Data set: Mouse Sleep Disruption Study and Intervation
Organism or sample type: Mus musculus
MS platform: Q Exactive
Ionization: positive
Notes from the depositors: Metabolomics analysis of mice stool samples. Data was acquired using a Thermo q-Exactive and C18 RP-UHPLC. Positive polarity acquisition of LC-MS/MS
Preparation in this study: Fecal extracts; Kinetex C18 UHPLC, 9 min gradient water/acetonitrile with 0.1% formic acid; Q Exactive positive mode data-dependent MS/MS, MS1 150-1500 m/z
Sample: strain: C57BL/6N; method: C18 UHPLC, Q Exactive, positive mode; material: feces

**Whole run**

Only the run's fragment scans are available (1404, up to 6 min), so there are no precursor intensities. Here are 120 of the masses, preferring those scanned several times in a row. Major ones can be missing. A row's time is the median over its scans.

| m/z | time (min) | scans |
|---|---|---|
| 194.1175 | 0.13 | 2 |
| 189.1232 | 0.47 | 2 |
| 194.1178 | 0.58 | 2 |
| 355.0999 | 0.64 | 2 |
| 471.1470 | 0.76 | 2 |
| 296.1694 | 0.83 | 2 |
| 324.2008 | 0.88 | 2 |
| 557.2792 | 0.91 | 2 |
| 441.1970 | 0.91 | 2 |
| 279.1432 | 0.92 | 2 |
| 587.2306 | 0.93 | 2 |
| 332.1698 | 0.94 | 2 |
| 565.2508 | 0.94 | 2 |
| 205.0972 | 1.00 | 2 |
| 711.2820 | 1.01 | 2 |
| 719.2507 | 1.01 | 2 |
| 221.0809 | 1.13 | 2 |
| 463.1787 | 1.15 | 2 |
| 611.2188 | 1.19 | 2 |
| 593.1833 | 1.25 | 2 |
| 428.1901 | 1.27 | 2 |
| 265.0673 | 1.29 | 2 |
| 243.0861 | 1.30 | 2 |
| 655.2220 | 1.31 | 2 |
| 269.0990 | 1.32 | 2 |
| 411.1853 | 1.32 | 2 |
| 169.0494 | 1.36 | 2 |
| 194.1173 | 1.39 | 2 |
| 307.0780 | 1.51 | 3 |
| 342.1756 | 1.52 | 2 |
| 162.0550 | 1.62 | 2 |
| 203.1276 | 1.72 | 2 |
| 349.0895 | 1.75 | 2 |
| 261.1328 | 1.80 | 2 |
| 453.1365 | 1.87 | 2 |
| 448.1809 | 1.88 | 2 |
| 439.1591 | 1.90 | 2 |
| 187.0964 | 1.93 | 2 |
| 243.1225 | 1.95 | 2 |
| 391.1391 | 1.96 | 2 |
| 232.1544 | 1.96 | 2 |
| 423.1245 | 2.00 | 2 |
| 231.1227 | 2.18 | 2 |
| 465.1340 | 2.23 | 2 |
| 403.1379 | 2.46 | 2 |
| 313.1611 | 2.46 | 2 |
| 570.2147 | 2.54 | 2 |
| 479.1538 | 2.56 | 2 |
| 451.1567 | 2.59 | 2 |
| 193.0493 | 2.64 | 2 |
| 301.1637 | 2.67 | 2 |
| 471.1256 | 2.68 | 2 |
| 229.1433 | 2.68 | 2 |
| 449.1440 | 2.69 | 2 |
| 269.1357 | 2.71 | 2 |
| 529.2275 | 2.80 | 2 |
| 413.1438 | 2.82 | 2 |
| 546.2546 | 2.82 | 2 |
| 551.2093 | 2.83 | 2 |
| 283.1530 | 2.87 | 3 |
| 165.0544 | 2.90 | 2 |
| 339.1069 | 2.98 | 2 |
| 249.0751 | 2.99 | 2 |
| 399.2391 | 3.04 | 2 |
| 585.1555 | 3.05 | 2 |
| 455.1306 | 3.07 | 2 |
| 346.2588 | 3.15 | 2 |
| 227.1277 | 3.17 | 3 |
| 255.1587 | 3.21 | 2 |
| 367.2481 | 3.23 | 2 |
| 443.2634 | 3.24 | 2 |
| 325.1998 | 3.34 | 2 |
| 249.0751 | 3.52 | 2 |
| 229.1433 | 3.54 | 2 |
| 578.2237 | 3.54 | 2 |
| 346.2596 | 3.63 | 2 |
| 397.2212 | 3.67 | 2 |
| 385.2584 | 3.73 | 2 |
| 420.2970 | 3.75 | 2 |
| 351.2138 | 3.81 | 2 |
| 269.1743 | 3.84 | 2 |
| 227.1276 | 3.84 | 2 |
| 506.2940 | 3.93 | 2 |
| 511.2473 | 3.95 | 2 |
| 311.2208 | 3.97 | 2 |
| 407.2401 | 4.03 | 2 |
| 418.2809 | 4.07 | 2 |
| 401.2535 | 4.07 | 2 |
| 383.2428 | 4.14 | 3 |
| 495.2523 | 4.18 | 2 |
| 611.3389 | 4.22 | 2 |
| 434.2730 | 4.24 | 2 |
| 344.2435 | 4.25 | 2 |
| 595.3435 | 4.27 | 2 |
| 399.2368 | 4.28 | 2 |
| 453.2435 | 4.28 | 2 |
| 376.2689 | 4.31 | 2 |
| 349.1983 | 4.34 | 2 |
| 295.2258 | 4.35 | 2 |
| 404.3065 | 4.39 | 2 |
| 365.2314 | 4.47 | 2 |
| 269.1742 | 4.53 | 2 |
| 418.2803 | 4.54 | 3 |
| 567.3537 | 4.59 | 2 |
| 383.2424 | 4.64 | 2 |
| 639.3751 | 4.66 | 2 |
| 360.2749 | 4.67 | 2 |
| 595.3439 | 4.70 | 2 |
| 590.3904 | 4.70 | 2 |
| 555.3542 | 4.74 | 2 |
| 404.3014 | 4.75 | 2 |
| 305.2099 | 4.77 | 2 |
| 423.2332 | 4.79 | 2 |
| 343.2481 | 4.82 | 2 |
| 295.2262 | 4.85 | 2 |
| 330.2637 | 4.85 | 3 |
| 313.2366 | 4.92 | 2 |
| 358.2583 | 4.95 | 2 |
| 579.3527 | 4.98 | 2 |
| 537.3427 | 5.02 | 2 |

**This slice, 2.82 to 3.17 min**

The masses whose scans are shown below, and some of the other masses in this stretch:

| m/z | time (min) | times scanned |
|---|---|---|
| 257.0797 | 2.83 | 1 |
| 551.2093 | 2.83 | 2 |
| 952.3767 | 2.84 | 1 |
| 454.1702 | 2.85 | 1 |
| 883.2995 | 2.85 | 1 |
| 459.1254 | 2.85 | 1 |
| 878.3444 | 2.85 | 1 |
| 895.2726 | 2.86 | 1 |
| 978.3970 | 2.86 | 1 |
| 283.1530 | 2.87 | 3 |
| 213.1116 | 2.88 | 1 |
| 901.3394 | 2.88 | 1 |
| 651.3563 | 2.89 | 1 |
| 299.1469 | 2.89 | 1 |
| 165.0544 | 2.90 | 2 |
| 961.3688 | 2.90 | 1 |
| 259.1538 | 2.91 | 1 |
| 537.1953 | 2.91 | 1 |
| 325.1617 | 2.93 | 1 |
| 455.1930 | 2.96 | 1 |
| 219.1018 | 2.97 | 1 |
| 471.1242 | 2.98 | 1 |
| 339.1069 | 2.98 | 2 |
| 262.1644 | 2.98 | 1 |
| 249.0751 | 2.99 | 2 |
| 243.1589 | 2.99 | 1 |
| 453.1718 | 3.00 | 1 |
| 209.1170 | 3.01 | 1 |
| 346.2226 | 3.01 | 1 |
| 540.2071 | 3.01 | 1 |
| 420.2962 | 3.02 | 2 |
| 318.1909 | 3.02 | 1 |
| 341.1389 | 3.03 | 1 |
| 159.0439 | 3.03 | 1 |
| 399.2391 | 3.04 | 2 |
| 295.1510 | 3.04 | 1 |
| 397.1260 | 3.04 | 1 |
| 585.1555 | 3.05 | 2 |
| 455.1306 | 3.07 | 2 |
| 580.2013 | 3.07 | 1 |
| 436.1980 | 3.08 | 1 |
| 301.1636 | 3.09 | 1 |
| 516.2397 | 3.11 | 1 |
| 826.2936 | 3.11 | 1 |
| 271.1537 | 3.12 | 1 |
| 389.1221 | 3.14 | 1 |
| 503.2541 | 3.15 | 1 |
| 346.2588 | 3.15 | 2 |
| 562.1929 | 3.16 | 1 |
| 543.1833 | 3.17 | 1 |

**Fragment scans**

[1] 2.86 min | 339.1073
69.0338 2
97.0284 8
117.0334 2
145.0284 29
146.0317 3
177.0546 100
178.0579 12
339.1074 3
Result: [M+H-H2O]+ of C16H20O9; a weak lead is HY-N2723, COc1cc(C=CC(=O)OCC2OC(O)C(O)C(O)C2O)ccc1O or something close to it. Estimated probability 0.51. Class: Cinnamic acids and derivatives.
Structure candidates for C16H20O9 [M+H-H2O]+, most likely first:
  HY-N2723, COc1cc(C=CC(=O)OCC2OC(O)C(O)C(O)C2O)ccc1O 19%
  Feruloyl Hexoside, COc1cc(C=CC(=O)OC2OC(CO)C(O)C(O)C2O)ccc1O 14%
  not listed 67%
Peak formulas, by exact mass:
  97.0284: C5H5O2+
  145.0284: C9H5O2+
  177.0546: C10H9O3+
  339.1074: precursor

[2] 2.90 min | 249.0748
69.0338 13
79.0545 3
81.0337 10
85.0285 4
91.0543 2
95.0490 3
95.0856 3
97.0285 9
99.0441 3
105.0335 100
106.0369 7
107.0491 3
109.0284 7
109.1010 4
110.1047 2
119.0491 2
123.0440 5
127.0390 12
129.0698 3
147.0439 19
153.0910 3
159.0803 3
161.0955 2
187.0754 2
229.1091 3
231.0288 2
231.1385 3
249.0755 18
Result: Ion formula C13H13O5+; adduct and structure open. Estimated probability 1.00.
Structure candidates, most likely first:
  O=C(OC1C2OCC(O2)C2OC21)c1ccccc1 as [M+H]+ 16%
  O=C(OC1COC2C(=O)COC12)c1ccccc1 as [M+H]+ 14%
  O=C(OC1C(O)C2COC(O2)C1O)c1ccccc1 as [M+H-H2O]+ 5%
  O=C(OC1C2COC(O2)C2OC12)c1ccccc1 as [M+H]+ (in silico) 3%
  not listed 62%
Peak formulas, by exact mass:
  69.0338: C4H5O+
  81.0337: C5H5O+
  97.0285: C5H5O2+
  105.0335: C7H5O+
  109.0284: C6H5O2+
  123.0440: C7H7O2+
  127.0390: C6H7O3+
  147.0439: C9H7O2+
  249.0755: precursor

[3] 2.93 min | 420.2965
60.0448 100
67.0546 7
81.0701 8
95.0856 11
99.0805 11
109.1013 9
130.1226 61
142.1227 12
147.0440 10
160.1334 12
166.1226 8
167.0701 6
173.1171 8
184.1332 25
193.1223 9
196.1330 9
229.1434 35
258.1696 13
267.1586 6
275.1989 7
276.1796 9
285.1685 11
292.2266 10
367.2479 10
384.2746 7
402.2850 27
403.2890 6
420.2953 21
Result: Neutral losses: H2O to 402.2850. Candidate ion formulas, none certain: C21H42NO7+, score 0.79. The first would be C21H41NO7 as [M+H]+. Under C21H42NO7+: peaks explained: 402.2850 C21H40NO6+, 384.2746 C21H38NO5+, 367.2479 C21H35O5+, 292.2266 C18H30NO2+, 276.1796 C13H26NO5+, 275.1989 C18H27O2+, 258.1696 C13H24NO4+, 229.1434 C12H21O4+, 196.1330 C11H18NO2+, 193.1223 C12H17O2+, 184.1332 C10H18NO2+, 173.1171 C9H17O3+, 167.0701 C9H11O3+, 166.1226 C10H16NO+, 160.1334 C8H18NO2+, 147.0440 C9H7O2+, 142.1227 C8H16NO+, 130.1226 C7H16NO+, 109.1013 C8H13+, 99.0805 C6H11O+, 95.0856 C7H11+, 81.0701 C6H9+, 67.0546 C5H7+, 60.0448 C2H6NO+. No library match.

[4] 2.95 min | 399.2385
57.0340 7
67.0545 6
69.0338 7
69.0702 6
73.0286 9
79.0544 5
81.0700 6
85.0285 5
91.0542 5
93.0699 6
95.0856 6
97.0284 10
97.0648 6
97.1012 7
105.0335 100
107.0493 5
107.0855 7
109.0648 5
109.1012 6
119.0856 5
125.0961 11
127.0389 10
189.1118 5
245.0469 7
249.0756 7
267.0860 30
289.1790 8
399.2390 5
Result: Ion formula probably C21H35O7+. Estimated probability 0.62.
Peak formulas, by exact mass:
  57.0340: C3H5O+
  67.0545: C5H7+
  69.0338: C4H5O+
  69.0702: C5H9+
  73.0286: C3H5O2+
  79.0544: C6H7+
  81.0700: C6H9+
  85.0285: C4H5O2+
  91.0542: C7H7+
  93.0699: C7H9+
  95.0856: C7H11+
  97.0284: C5H5O2+
  97.0648: C6H9O+
  97.1012: C7H13+
  105.0335: C7H5O+
  107.0493: C7H7O+
  107.0855: C8H11+
  109.0648: C7H9O+
  109.1012: C8H13+
  119.0856: C9H11+
  125.0961: C8H13O+
  127.0389: C6H7O3+
  189.1118: C9H17O4+
  289.1790: C18H25O3+
  399.2390: precursor

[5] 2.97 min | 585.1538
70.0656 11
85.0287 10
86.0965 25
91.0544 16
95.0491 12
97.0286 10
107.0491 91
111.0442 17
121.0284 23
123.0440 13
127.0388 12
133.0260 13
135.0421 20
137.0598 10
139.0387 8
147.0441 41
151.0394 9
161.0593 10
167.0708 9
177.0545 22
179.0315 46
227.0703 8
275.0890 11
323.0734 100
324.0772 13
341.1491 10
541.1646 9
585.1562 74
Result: By mass alone: 111.0442 C6H7O2+, 97.0286 C5H5O2+, 91.0544 C7H7+, 86.0965 C5H12N+, 85.0287 C4H5O2+, 70.0656 C4H8N+. No formula scored well. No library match.

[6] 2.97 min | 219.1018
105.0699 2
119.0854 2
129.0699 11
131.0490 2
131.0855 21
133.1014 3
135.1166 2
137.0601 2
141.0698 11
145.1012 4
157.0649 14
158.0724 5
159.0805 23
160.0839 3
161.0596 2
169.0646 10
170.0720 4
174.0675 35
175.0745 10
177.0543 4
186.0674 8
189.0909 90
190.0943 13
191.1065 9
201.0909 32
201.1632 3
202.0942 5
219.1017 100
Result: Ion formula C13H15O3+; adduct and structure open. Estimated probability 1.00.
Peak formulas, by exact mass:
  129.0699: C10H9+
  131.0855: C10H11+
  141.0698: C11H9+
  145.1012: C11H13+
  157.0649: C11H9O+
  159.0805: C11H11O+
  169.0646: C12H9O+
  174.0675: C11H10O2+•
  175.0745: C11H11O2+
  177.0543: C10H9O3+
  189.0909: C12H13O2+
  191.1065: C12H15O2+
  201.0909: C13H13O2+
  219.1017: precursor

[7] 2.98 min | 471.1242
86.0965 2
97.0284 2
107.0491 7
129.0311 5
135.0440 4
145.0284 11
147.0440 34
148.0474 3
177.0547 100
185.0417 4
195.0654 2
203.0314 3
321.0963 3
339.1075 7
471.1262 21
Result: Level 3: C22H24O10 | [M+Na]+ | 2-(beta-D-Glucopyranosyloxy)benzyl (2E)-3-(3,4-dihydroxyphenyl)acrylate or isomer | O=C(C=Cc1ccc(O)c(O)c1)OCc1ccccc1OC1OC(CO)C(O)C(O)C1O. Compound class: Organooxygen compounds.
Peak formulas, by exact mass:
  107.0491: C7H7O+
  129.0311: C7H6NaO+
  145.0284: C9H5O2+
  147.0440: C9H7O2+
  177.0547: C10H9O3+
  185.0417: C6H10NaO5+
  195.0654: C10H11O4+
  203.0314: C9H8NaO4+
  339.1075: C16H19O8+
  471.1262: precursor

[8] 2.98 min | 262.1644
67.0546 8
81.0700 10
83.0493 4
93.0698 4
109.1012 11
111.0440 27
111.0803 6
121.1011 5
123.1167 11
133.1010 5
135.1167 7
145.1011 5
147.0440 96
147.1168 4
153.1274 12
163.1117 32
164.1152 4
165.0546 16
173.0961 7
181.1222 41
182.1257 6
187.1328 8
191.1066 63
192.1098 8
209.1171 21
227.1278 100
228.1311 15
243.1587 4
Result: Likely formula C12H20O5 ([M+NH4]+, ion C12H24NO5+). Estimated probability 0.96.
Peak formulas, by exact mass:
  67.0546: C5H7+
  81.0700: C6H9+
  93.0698: C7H9+
  109.1012: C8H13+
  111.0440: C6H7O2+
  111.0803: C7H11O+
  121.1011: C9H13+
  123.1167: C9H15+
  133.1010: C10H13+
  135.1167: C10H15+
  145.1011: C11H13+
  153.1274: C10H17O+
  163.1117: C11H15O+
  173.0961: C12H13O+
  181.1222: C11H17O2+
  187.1328: C10H19O3+
  191.1066: C12H15O2+
  209.1171: C12H17O3+
  227.1278: C12H19O4+

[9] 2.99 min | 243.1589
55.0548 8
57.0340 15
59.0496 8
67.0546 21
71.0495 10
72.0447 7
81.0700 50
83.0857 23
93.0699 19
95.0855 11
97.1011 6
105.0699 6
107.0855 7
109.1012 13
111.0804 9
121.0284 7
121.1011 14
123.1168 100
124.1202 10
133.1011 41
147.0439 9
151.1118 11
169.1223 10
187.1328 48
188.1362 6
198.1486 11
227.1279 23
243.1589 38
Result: Likely formula C13H22O4 ([M+H]+, ion C13H23O4+). Estimated probability 0.93.
Peak formulas, by exact mass:
  55.0548: C4H7+
  57.0340: C3H5O+
  59.0496: C3H7O+
  67.0546: C5H7+
  71.0495: C4H7O+
  81.0700: C6H9+
  83.0857: C6H11+
  93.0699: C7H9+
  95.0855: C7H11+
  97.1011: C7H13+
  105.0699: C8H9+
  107.0855: C8H11+
  109.1012: C8H13+
  111.0804: C7H11O+
  121.0284: C7H5O2+
  121.1011: C9H13+
  123.1168: C9H15+
  133.1011: C10H13+
  151.1118: C10H15O+
  169.1223: C10H17O2+
  187.1328: C10H19O3+
  227.1279: C12H19O4+
  243.1589: precursor

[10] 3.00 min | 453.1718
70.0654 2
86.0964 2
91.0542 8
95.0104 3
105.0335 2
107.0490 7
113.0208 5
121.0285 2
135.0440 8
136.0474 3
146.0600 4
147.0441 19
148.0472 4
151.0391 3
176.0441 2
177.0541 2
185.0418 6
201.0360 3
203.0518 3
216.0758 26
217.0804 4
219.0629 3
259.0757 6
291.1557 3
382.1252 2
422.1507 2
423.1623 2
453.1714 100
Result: Likely formula C20H30O10 ([M+Na]+, ion C20H30NaO10+). Estimated probability 0.97.
Structure candidates for C20H30O10 [M+Na]+, most likely first:
  COCC=Cc1ccc(OC(CO)COC2OC(CO)C(O)C(O)C2O)c(OC)c1 9%
  C=CCc1cc(OC)c(OC(CO)COC2OC(CO)C(O)C(O)C2O)c(OC)c1 (in silico) 6%
  not listed 85%
Peak formulas, by exact mass:
  91.0542: C7H7+
  95.0104: C3H4NaO2+
  105.0335: C7H5O+
  107.0490: C7H7O+
  113.0208: C3H6NaO3+
  121.0285: C7H5O2+
  135.0440: C8H7O2+
  147.0441: C9H7O2+
  151.0391: C8H7O3+
  177.0541: C10H9O3+
  185.0418: C6H10NaO5+
  201.0360: C6H10NaO6+
  203.0518: C6H12NaO6+
  216.0758: C11H13NaO3+•
  219.0629: C10H12NaO4+
  291.1557: C15H24NaO4+
  423.1623: C19H28NaO9+
  453.1714: precursor

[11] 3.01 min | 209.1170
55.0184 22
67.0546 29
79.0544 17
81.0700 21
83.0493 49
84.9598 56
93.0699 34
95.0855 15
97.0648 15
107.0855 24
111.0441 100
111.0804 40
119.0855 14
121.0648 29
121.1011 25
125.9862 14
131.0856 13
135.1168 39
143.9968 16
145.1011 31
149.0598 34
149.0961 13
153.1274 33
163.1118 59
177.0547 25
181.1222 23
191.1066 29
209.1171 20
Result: Elutes with scan 8, and the two masses fit one molecule, C12H20O5, as [M+NH4]+ there and [M+H-2H2O]+ here. That would make the ion C12H17O3+.
Peak formulas, by exact mass:
  55.0184: C3H3O+
  67.0546: C5H7+
  79.0544: C6H7+
  81.0700: C6H9+
  83.0493: C5H7O+
  93.0699: C7H9+
  95.0855: C7H11+
  97.0648: C6H9O+
  107.0855: C8H11+
  111.0441: C6H7O2+
  111.0804: C7H11O+
  119.0855: C9H11+
  121.0648: C8H9O+
  121.1011: C9H13+
  131.0856: C10H11+
  135.1168: C10H15+
  145.1011: C11H13+
  149.0598: C9H9O2+
  149.0961: C10H13O+
  153.1274: C10H17O+
  163.1118: C11H15O+
  181.1222: C11H17O2+
  191.1066: C12H15O2+
  209.1171: precursor

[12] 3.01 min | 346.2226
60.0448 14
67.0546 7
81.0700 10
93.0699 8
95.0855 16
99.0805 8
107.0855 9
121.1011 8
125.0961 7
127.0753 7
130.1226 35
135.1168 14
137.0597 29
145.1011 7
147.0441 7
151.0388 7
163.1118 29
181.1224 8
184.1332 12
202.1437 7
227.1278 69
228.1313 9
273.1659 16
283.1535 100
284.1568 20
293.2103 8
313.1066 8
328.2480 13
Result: By mass alone: 145.1011 C11H13+, 135.1168 C10H15+, 121.1011 C9H13+, 107.0855 C8H11+, 95.0855 C7H11+, 93.0699 C7H9+, 81.0700 C6H9+, 67.0546 C5H7+, 60.0448 C2H6NO+. Candidate ion formulas, none certain: C17H32NO6+, score 0.36. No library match.

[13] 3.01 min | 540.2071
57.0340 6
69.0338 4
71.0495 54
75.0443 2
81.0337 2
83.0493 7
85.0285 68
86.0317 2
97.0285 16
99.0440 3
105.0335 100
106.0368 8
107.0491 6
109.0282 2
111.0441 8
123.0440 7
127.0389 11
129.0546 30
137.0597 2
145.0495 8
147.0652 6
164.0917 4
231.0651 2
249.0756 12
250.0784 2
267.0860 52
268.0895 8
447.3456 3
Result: Likely formula C25H30O12 ([M+NH4]+, ion C25H34NO12+). Estimated probability 1.00. Class: Organooxygen compounds.
Peak formulas, by exact mass:
  57.0340: C3H5O+
  69.0338: C4H5O+
  71.0495: C4H7O+
  83.0493: C5H7O+
  85.0285: C4H5O2+
  97.0285: C5H5O2+
  105.0335: C7H5O+
  107.0491: C7H7O+
  111.0441: C6H7O2+
  123.0440: C7H7O2+
  127.0389: C6H7O3+
  129.0546: C6H9O3+
  145.0495: C6H9O4+
  147.0652: C6H11O4+
  164.0917: C6H14NO4+
  249.0756: C13H13O5+
  267.0860: C13H15O6+

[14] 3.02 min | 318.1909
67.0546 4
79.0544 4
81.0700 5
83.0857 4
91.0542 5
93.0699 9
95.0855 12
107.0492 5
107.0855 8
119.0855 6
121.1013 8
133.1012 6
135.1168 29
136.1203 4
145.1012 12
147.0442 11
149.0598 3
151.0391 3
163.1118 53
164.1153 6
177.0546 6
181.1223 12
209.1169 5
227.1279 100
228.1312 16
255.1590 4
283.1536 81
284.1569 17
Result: Likely formula C15H24O6 ([M+NH4]+, ion C15H28NO6+). Estimated probability 0.96.
Peak formulas, by exact mass:
  81.0700: C6H9+
  91.0542: C7H7+
  93.0699: C7H9+
  95.0855: C7H11+
  107.0492: C7H7O+
  107.0855: C8H11+
  119.0855: C9H11+
  121.1013: C9H13+
  133.1012: C10H13+
  135.1168: C10H15+
  145.1012: C11H13+
  147.0442: C9H7O2+
  163.1118: C11H15O+
  181.1223: C11H17O2+
  209.1169: C12H17O3+
  227.1279: C12H19O4+
  283.1536: C15H23O5+

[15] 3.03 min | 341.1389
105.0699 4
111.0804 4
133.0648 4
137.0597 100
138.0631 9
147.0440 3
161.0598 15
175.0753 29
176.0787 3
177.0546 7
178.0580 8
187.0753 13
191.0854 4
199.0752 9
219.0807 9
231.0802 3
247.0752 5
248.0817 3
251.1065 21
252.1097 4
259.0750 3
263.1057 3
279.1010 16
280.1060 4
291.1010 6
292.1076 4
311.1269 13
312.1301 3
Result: Ion formula C20H21O5+; adduct and structure open. Estimated probability 1.00.
Structure candidates for C20H22O6 [M+H-H2O]+, most likely first:
  Dehydrodiconiferyl alcohol, COc1cc(C2Oc3c(OC)cc(C=CCO)cc3C2CO)ccc1O 9%
  COc1cc(C2Oc3cc(C=CCO)cc(OC)c3C2CO)ccc1O 3%
  not listed 88%
Peak formulas, by exact mass:
  137.0597: C8H9O2+
  161.0598: C10H9O2+
  175.0753: C11H11O2+
  177.0546: C10H9O3+
  187.0753: C12H11O2+
  199.0752: C13H11O2+
  219.0807: C16H11O+
  247.0752: C17H11O2+
  251.1065: C17H15O2+
  279.1010: C18H15O3+
  291.1010: C19H15O3+
  311.1269: C19H19O4+

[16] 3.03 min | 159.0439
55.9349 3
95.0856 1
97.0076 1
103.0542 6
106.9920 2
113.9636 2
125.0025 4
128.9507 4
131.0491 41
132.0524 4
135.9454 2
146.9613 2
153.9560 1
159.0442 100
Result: Ion formula C10H7O2+; adduct and structure open. Estimated probability 0.99.
Structure candidates for C10H6O2 [M+H]+, most likely first:
  1,2-Naphthoquinone, O=C1C=Cc2ccccc2C1=O 35%
  1,4-Naphthoquinone, O=C1C=CC(=O)c2ccccc21 11%
  azulene-1,5-dione, O=C1C=Cc2cc(=O)cccc21 9%
  3-methylideneindene-1,2-dione, C=C1C(=O)C(=O)c2ccccc21 3%
  not listed 42%
Peak formulas, by exact mass:
  103.0542: C8H7+
  131.0491: C9H7O+
  159.0442: precursor

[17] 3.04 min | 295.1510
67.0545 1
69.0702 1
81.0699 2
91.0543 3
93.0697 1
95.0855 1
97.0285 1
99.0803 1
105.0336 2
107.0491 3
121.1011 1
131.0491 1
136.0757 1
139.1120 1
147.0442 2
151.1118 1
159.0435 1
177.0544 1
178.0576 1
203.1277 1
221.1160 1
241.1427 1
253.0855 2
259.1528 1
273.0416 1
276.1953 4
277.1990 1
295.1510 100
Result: By mass alone: 151.1118 C10H15O+, 139.1120 C9H15O+, 121.1011 C9H13+, 97.0285 C5H5O2+, 95.0855 C7H11+, 93.0697 C7H9+, 91.0543 C7H7+, 81.0699 C6H9+, 69.0702 C5H9+, 67.0545 C5H7+. No formula scored well. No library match.

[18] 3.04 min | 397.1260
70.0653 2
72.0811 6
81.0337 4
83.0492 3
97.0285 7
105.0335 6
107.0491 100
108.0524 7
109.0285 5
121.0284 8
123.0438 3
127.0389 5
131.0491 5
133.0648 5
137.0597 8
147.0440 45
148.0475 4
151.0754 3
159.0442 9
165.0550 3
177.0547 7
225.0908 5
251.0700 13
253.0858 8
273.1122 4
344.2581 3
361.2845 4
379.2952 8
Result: Neutral losses: C6H10O4 to 251.0700. By mass alone: 109.0285 C6H5O2+, 72.0811 C4H10N+. No formula scored well. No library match.

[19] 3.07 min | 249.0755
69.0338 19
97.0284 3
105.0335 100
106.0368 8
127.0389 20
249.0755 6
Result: Ion formula C13H13O5+; adduct and structure open. Estimated probability 1.00.
Structure candidates, most likely first:
  O=C(OC1C2OCC(O2)C2OC21)c1ccccc1 as [M+H]+ 17%
  O=C(OC1COC2C(=O)COC12)c1ccccc1 as [M+H]+ 14%
  O=C(OC1C(O)C2COC(O2)C1O)c1ccccc1 as [M+H-H2O]+ 5%
  O=C(OC1C2COC(O2)C2OC12)c1ccccc1 as [M+H]+ (in silico) 3%
  not listed 61%
Peak formulas, by exact mass:
  69.0338: C4H5O+
  105.0335: C7H5O+
  127.0389: C6H7O3+
  249.0755: precursor

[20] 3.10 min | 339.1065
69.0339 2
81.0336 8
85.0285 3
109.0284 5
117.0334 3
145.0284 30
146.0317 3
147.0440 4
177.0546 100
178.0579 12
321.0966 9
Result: [M+H-H2O]+ of C16H20O9; a weak lead is HY-N2723, COc1cc(C=CC(=O)OCC2OC(O)C(O)C(O)C2O)ccc1O or something close to it. Estimated probability 0.51. Class: Cinnamic acids and derivatives.
Structure candidates for C16H20O9 [M+H-H2O]+, most likely first:
  HY-N2723, COc1cc(C=CC(=O)OCC2OC(O)C(O)C(O)C2O)ccc1O 19%
  Feruloyl Hexoside, COc1cc(C=CC(=O)OC2OC(CO)C(O)C(O)C2O)ccc1O 14%
  not listed 67%
Peak formulas, by exact mass:
  81.0336: C5H5O+
  109.0284: C6H5O2+
  145.0284: C9H5O2+
  147.0440: C9H7O2+
  177.0546: C10H9O3+
  321.0966: C16H17O7+

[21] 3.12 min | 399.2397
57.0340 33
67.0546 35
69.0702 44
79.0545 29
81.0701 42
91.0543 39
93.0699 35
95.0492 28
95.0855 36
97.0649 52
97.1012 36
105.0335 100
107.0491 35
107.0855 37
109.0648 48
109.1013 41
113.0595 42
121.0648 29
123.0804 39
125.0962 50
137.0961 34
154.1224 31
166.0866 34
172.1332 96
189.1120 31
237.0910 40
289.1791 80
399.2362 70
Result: By mass alone: 125.0962 C8H13O+, 109.1013 C8H13+, 107.0855 C8H11+, 97.1012 C7H13+, 97.0649 C6H9O+, 95.0855 C7H11+, 95.0492 C6H7O+, 93.0699 C7H9+, 91.0543 C7H7+, 81.0701 C6H9+, 79.0545 C6H7+, 69.0702 C5H9+, 67.0546 C5H7+, 57.0340 C3H5O+. Candidate ion formulas, none certain: C22H31N4O3+, score 0.32. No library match.

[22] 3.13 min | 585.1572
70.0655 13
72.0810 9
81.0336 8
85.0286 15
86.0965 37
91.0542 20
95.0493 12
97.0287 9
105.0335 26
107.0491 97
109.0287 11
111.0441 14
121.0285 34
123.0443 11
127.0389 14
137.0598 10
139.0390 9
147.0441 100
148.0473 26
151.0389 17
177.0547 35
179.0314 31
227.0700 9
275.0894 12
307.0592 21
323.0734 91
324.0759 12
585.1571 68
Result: By mass alone: 123.0443 C7H7O2+, 111.0441 C6H7O2+, 109.0287 C6H5O2+, 97.0287 C5H5O2+, 95.0493 C6H7O+, 91.0542 C7H7+, 86.0965 C5H12N+, 85.0286 C4H5O2+, 81.0336 C5H5O+, 72.0810 C4H10N+, 70.0655 C4H8N+. No formula scored well. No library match.

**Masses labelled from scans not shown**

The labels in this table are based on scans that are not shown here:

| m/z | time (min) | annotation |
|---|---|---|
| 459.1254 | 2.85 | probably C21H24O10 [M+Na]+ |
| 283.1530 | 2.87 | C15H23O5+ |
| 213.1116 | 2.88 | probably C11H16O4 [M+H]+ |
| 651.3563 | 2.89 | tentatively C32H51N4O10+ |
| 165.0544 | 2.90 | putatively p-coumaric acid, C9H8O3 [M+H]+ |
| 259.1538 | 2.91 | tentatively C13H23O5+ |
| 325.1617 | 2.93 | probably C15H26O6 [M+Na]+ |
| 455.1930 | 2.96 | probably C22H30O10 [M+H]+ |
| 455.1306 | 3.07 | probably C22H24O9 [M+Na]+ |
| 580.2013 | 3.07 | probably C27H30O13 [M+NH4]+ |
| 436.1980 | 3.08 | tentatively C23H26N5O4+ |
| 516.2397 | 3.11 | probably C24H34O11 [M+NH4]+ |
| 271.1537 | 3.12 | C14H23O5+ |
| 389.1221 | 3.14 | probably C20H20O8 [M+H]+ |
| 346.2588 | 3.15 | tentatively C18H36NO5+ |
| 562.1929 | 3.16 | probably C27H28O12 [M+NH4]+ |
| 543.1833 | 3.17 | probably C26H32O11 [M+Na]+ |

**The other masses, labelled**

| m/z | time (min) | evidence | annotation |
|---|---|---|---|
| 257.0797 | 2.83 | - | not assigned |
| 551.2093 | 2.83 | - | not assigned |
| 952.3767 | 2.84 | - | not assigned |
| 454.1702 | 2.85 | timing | probably [M+NH4]+ of the molecule that gives 459.1254 (C21H24O10) |
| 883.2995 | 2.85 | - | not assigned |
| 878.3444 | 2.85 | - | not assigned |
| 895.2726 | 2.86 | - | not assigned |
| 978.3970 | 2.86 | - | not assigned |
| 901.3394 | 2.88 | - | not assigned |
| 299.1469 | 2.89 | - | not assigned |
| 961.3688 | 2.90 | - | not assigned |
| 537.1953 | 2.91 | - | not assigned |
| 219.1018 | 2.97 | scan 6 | C13H15O3+ |
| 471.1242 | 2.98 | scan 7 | tentatively 2-(beta-D-Glucopyranosyloxy)benzyl (2E)-3-(3,4-dihydroxyphenyl)acrylate or an isomer, C22H24O10 [M+Na]+ |
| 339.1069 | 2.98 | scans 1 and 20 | tentatively HY-N2723 or an isomer, C16H20O9 [M+H-H2O]+ |
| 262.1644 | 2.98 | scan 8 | probably C12H20O5 [M+NH4]+ |
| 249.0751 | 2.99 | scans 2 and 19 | C13H13O5+ |
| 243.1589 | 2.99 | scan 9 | probably C13H22O4 [M+H]+ |
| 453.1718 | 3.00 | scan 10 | probably C20H30O10 [M+Na]+ |
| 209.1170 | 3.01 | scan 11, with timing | probably [M+H-2H2O]+ of the molecule that gives 262.1644 (C12H20O5) |
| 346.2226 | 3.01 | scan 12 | not assigned |
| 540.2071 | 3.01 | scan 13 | probably C25H30O12 [M+NH4]+ |
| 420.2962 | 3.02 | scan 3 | not assigned |
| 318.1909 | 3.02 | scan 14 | probably C15H24O6 [M+NH4]+ |
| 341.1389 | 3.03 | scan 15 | C20H21O5+ |
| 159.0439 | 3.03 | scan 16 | C10H7O2+ |
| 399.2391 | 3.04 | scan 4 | tentatively C21H35O7+ |
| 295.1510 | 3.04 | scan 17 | not assigned |
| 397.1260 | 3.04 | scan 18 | not assigned |
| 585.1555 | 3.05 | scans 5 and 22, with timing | probably [M+Na]+ of the molecule that gives 580.2013 (C27H30O13) |
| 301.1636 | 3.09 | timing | probably [M+H]+ of the molecule that gives 318.1909 (C15H24O6) |
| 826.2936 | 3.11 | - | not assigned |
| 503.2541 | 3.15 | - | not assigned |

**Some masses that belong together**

- At 2.85 min, 2 masses probably come from one molecule, C21H24O10: 459.1254 [M+Na]+ and 454.1702 [M+NH4]+.
- At 2.98 min, 2 masses probably come from one molecule, C12H20O5: 262.1644 [M+NH4]+ and 209.1170 [M+H-2H2O]+.
- At 3.02 min, 2 masses probably come from one molecule, C15H24O6: 318.1909 [M+NH4]+ and 301.1636 [M+H]+.
- At 3.07 min, 2 masses probably come from one molecule, C27H30O13: 580.2013 [M+NH4]+ and 585.1555 [M+Na]+.